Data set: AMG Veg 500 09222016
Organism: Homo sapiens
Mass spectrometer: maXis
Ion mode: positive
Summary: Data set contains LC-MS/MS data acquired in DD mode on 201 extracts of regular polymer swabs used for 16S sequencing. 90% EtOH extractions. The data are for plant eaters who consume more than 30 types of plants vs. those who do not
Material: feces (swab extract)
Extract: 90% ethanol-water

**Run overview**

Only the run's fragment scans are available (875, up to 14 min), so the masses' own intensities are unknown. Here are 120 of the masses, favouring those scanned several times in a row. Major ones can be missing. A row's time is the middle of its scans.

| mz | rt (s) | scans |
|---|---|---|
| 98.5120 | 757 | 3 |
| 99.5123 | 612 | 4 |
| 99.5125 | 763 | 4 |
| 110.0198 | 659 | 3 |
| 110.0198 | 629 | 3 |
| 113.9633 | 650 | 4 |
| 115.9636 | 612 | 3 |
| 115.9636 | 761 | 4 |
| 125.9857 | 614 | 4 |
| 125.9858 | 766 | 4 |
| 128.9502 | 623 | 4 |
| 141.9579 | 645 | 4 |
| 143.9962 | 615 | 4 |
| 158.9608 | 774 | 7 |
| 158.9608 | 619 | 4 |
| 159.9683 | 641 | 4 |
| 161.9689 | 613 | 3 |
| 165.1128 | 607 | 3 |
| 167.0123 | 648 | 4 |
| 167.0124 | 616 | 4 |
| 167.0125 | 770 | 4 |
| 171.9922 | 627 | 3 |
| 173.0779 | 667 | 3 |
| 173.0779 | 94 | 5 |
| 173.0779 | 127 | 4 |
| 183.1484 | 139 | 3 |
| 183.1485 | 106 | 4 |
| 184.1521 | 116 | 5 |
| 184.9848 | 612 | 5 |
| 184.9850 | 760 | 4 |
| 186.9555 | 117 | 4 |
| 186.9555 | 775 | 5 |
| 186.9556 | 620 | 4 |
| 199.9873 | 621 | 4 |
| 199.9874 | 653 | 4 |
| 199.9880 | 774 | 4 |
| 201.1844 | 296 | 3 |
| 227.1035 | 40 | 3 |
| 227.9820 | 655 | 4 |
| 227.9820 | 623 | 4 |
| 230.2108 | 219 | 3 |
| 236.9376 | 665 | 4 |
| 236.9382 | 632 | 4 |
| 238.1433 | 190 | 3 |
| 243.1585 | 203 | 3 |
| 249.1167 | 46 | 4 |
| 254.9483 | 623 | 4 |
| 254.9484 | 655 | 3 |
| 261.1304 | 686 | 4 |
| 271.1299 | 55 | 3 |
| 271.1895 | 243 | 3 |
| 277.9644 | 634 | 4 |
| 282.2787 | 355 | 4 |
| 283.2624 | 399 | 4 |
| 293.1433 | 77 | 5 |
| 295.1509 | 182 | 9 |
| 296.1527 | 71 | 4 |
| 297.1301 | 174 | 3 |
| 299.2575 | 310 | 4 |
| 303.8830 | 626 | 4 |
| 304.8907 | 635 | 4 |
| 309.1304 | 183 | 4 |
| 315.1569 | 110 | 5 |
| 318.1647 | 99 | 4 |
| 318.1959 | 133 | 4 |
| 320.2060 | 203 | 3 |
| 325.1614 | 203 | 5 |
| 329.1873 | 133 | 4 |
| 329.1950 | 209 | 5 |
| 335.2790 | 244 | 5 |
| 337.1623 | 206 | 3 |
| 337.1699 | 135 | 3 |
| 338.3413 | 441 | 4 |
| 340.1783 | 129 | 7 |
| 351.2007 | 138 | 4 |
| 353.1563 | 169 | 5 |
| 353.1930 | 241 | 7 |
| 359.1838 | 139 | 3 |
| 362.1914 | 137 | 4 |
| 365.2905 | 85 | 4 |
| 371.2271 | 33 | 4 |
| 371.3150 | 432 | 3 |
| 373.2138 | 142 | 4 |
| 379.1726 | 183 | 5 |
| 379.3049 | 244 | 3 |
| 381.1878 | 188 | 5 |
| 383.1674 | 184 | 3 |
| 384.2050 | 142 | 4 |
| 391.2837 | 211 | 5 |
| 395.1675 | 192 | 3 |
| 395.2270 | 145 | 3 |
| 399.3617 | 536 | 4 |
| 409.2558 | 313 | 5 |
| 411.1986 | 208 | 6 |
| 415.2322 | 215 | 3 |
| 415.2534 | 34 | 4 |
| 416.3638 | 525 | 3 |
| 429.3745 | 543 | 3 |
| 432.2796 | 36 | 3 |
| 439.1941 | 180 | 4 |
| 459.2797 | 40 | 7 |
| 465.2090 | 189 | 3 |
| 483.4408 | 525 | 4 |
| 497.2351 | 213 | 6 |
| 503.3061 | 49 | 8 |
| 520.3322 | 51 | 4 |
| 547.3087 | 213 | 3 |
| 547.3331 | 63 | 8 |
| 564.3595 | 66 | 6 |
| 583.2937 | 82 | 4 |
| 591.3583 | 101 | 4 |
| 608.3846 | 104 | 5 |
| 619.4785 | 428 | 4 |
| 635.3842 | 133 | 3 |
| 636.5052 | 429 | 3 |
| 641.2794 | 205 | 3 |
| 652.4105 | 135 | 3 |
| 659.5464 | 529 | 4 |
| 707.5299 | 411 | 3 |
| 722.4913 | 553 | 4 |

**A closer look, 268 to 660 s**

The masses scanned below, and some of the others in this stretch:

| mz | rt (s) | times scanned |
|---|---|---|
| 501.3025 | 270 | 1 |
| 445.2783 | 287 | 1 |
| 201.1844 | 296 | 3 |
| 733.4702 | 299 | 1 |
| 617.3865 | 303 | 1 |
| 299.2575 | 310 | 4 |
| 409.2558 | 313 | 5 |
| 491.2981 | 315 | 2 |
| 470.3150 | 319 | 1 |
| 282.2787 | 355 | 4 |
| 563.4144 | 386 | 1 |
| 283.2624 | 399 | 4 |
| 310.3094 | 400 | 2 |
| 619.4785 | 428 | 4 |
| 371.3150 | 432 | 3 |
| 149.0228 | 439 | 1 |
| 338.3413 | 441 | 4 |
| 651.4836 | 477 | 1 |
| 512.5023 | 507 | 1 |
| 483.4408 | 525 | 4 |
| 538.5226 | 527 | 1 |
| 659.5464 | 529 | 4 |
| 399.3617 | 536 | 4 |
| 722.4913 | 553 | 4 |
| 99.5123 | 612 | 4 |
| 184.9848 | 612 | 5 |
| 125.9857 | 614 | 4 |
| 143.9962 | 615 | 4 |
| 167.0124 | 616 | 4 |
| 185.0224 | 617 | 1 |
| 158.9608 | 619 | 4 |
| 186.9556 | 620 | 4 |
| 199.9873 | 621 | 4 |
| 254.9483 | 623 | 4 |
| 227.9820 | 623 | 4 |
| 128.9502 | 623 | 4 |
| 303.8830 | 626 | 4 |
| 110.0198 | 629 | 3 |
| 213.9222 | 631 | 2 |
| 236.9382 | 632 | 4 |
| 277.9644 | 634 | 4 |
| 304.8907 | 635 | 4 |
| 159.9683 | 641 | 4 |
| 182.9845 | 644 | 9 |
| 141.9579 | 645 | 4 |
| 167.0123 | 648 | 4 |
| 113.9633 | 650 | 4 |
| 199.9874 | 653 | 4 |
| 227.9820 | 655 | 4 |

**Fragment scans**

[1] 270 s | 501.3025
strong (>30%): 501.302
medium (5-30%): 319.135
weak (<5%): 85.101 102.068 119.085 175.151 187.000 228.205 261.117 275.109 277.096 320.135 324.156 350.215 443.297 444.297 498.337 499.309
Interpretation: [M+Na]+ of C24H46O9; probably CCCCCCCCCCCC(=O)OCCOCCOCCOCCOCCOCC(=O)O or a near isomer. (p = 0.71). Class: Carboxylic acids and derivatives.
Peak assignments: 501.302 = C24H46NaO9+ (precursor) | 319.135 = C12H24NaO8+ | 275.109 = C10H20NaO7+ | 119.085 = C9H11+ | 85.101 = C6H13+

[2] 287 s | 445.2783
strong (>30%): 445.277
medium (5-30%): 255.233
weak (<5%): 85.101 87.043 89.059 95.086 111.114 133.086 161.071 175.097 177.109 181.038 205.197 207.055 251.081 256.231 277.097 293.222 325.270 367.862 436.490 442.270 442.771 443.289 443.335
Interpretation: Low-mass fragments fit 133.086 C6H13O3+, 89.059 C4H9O2+, 87.043 C4H7O2+, 85.101 C6H13+.

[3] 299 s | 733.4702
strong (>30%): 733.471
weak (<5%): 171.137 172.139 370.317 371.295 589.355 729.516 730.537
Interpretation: Ion C36H70NaO13+, likely [M+Na]+ of C36H70O13; structure open. (p = 0.84).
Peak assignments: 733.471 = C36H70NaO13+ (precursor) | 589.355 = C28H54NaO11+ | 371.295 = C25H39O2+ | 171.137 = C10H19O2+
Chance of each structure for C36H70O13 [M+Na]+: CCCCCCCC(=O)OCCOCCOCCOCCOCCOCCOCCOCCOCCOCCOC(=O)CCCCCCC, p=25% | CCCCC(CC)C(=O)OCCOCCOCCOCCOCCOCCOCCOCCOCCOCCOC(=O)C(CC)CCCC, p=24% | CCCCCCCC(=O)OCCOCCOCCOCCOCCOCCOCCOCCOCCOCCOC(=O)C(CC)CCCC, p=11% | none of these, p=40%

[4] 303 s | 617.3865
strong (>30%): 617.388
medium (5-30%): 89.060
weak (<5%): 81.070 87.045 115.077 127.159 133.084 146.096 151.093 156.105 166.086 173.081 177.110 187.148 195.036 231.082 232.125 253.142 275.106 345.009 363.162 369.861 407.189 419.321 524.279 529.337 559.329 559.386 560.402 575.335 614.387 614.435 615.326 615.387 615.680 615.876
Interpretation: Composition C30H58NaO11+; not identified further. This scan alone may not settle the call.

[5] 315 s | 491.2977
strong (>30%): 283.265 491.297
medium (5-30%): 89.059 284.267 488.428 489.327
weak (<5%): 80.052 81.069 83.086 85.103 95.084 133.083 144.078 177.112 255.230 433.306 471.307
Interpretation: Low-mass fragments fit 95.084 C7H11+, 89.059 C4H9O2+, 83.086 C6H11+.

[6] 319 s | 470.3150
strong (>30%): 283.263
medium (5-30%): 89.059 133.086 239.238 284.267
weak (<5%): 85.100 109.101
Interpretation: Low-mass fragments fit 133.086 C6H13O3+, 89.059 C4H9O2+.

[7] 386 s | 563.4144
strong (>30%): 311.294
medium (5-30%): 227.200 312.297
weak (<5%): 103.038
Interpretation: [M+H]+ of C30H58O9; probably CCCCCCCCCCCCCCCCCC(=O)OCCOCCOCCOCCOCCOCC(=O)O or a near isomer. (p = 0.72). Class: Carboxylic acids and derivatives.
Peak assignments: 311.294 = C20H39O2+ | 227.200 = C14H27O2+ | 103.038 = C4H7O3+

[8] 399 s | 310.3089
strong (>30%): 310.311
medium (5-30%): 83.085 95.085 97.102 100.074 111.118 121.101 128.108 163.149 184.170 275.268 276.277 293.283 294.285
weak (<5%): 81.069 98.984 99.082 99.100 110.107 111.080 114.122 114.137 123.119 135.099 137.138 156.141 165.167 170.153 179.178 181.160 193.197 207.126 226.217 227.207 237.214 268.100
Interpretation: Likely the lipid FA 20:1 amide (C20H39NO, [M+H]+).

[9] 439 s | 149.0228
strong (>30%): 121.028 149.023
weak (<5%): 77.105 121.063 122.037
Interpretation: Composition C8H5O3+; not identified further. This scan alone may not settle the call. (p = 0.93).
Peak assignments: 149.023 = C8H5O3+ (precursor) | 121.028 = C7H5O2+

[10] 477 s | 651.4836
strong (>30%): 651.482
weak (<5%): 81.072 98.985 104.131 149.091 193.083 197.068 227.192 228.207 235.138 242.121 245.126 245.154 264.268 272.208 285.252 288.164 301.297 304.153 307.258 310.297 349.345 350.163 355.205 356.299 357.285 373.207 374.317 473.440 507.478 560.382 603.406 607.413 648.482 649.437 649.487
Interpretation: Low-mass fragments fit 149.091 C5H13N2O3+.

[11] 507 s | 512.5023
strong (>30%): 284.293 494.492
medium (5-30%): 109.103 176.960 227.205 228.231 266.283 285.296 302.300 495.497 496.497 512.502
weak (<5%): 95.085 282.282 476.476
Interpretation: A weak lead: Cer 32:0;O2, C32H65NO3, [M+H]+. (p = 0.61).
Peak assignments: 512.502 = C32H66NO3+ (precursor) | 494.492 = C32H64NO2+ | 284.293 = C18H38NO+ | 266.283 = C18H36N+ | 228.231 = C14H30NO+ | 95.085 = C7H11+

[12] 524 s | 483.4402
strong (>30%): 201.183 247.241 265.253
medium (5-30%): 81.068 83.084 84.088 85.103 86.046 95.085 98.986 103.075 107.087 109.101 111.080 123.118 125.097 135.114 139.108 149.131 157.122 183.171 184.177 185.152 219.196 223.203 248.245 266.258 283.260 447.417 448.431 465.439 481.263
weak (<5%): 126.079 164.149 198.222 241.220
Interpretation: Ion C30H59O4+, likely [M+H]+ of C30H58O4; structure open. (p = 0.93). Class: Fatty Acyls. This scan alone may not settle the call.
Peak assignments: 447.417 = C30H55O2+ | 265.253 = C18H33O+ | 247.241 = C18H31+ | 201.183 = C12H25O2+ | 185.152 = C11H21O2+ | 157.122 = C9H17O2+ | 111.080 = C7H11O+ | 109.101 = C8H13+ | 103.075 = C5H11O2+ | 95.085 = C7H11+
Chance of each structure for C30H58O4 [M+H]+: 10-dodecanoyloxyoctadecanoic acid, CCCCCCCCCCCC(=O)OC(CCCCCCCC)CCCCCCCCC(=O)O, p=15% | 12-dodecanoyloxyoctadecanoic acid, CCCCCCCCCCCC(=O)OC(CCCCCC)CCCCCCCCCCC(=O)O, p=7% | 11-dodecanoyloxyoctadecanoic acid, CCCCCCCCCCCC(=O)OC(CCCCCCC)CCCCCCCCCC(=O)O, p=4% | FAHFA 30:0, CCCCCCCCCCCC(=O)OC(CCCCCCCCC)CCCCCCCC(=O)O, p=3% | 13-dodecanoyloxyoctadecanoic acid, CCCCCCCCCCCC(=O)OC(CCCCC)CCCCCCCCCCCC(=O)O, p=3% | none of these, p=68%

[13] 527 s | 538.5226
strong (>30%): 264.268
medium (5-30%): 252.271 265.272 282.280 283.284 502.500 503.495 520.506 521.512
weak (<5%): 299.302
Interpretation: A weak lead: Cer 34:1;O2, C34H67NO3, [M+H]+. This scan alone may not settle the call. (p = 0.59).
Peak assignments: 520.506 = C34H66NO2+ | 264.268 = C18H34N+

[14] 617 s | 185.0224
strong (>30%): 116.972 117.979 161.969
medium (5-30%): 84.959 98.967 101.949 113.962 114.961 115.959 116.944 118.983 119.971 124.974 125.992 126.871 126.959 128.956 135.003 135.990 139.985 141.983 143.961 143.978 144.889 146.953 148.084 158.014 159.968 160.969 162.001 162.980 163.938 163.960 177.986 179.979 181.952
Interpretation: Likely inorganic or metal-containing ion. (p = 0.65)

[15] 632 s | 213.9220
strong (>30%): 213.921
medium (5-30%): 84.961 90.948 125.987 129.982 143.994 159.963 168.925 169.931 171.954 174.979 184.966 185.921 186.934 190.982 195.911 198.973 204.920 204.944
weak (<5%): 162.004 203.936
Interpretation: Likely inorganic or metal-containing ion. (p = 0.65)

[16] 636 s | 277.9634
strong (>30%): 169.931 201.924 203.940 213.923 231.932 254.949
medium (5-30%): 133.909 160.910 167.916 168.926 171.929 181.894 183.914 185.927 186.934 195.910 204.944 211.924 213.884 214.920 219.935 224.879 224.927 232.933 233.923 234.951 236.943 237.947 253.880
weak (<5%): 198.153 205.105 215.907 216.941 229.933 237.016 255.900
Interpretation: Likely inorganic or metal-containing ion. (p = 0.80)

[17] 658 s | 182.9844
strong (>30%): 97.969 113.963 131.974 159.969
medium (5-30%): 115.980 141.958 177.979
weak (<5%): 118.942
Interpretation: Likely inorganic or metal-containing ion. (p = 0.80)

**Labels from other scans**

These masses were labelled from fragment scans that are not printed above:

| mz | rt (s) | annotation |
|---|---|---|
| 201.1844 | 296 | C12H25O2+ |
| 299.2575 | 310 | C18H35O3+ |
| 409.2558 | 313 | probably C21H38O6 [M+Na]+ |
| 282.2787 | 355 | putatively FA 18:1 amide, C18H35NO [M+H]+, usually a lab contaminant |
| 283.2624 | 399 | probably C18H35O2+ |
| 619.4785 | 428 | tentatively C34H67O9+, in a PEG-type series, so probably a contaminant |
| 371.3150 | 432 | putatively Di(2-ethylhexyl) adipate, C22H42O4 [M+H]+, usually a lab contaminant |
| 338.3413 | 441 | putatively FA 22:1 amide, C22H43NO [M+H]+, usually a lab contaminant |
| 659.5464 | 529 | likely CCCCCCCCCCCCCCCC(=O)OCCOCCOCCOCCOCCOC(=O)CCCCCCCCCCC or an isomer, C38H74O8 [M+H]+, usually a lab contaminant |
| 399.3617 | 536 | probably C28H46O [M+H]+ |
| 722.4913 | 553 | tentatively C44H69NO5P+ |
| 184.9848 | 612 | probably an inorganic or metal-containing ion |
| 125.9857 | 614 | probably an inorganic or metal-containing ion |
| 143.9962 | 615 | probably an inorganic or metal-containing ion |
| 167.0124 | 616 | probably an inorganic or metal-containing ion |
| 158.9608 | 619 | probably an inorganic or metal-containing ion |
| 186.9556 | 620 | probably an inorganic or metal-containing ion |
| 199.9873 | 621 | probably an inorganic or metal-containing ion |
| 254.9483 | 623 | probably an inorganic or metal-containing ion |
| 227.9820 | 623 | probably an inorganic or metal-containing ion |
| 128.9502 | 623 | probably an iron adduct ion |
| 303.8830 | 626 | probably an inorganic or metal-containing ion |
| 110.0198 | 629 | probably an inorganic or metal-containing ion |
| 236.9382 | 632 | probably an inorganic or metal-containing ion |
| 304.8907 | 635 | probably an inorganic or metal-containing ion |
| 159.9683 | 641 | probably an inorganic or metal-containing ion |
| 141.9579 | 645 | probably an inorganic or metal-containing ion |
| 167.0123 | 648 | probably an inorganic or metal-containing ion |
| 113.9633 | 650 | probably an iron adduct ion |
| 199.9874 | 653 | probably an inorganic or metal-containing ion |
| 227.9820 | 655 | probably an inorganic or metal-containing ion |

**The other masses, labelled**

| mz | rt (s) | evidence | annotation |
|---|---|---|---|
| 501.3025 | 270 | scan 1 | likely CCCCCCCCCCCC(=O)OCCOCCOCCOCCOCCOCC(=O)O or an isomer, C24H46O9 [M+Na]+, usually a lab contaminant |
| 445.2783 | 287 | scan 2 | unlabelled |
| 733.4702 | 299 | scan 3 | probably C36H70O13 [M+Na]+ |
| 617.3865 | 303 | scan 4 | probably C30H58NaO11+ |
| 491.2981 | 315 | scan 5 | unlabelled |
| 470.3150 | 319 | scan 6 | unlabelled |
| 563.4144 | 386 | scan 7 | likely CCCCCCCCCCCCCCCCCC(=O)OCCOCCOCCOCCOCCOCC(=O)O or an isomer, C30H58O9 [M+H]+, usually a lab contaminant |
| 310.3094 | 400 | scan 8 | likely FA 20:1 amide, C20H39NO [M+H]+, usually a lab contaminant |
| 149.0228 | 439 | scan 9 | probably C8H5O3+ |
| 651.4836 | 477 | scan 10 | unlabelled |
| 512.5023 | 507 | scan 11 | tentatively Cer 32:0;O2, C32H65NO3 [M+H]+ |
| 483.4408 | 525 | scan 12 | probably C30H58O4 [M+H]+ |
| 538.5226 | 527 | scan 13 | tentatively Cer 34:1;O2, C34H67NO3 [M+H]+ |
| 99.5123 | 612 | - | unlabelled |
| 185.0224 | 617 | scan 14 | probably an inorganic or metal-containing ion |
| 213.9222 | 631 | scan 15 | probably an inorganic or metal-containing ion |
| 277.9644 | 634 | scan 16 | probably an inorganic or metal-containing ion |
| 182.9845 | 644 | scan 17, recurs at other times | probably an inorganic or metal-containing ion (perhaps background, or a peak's tail) |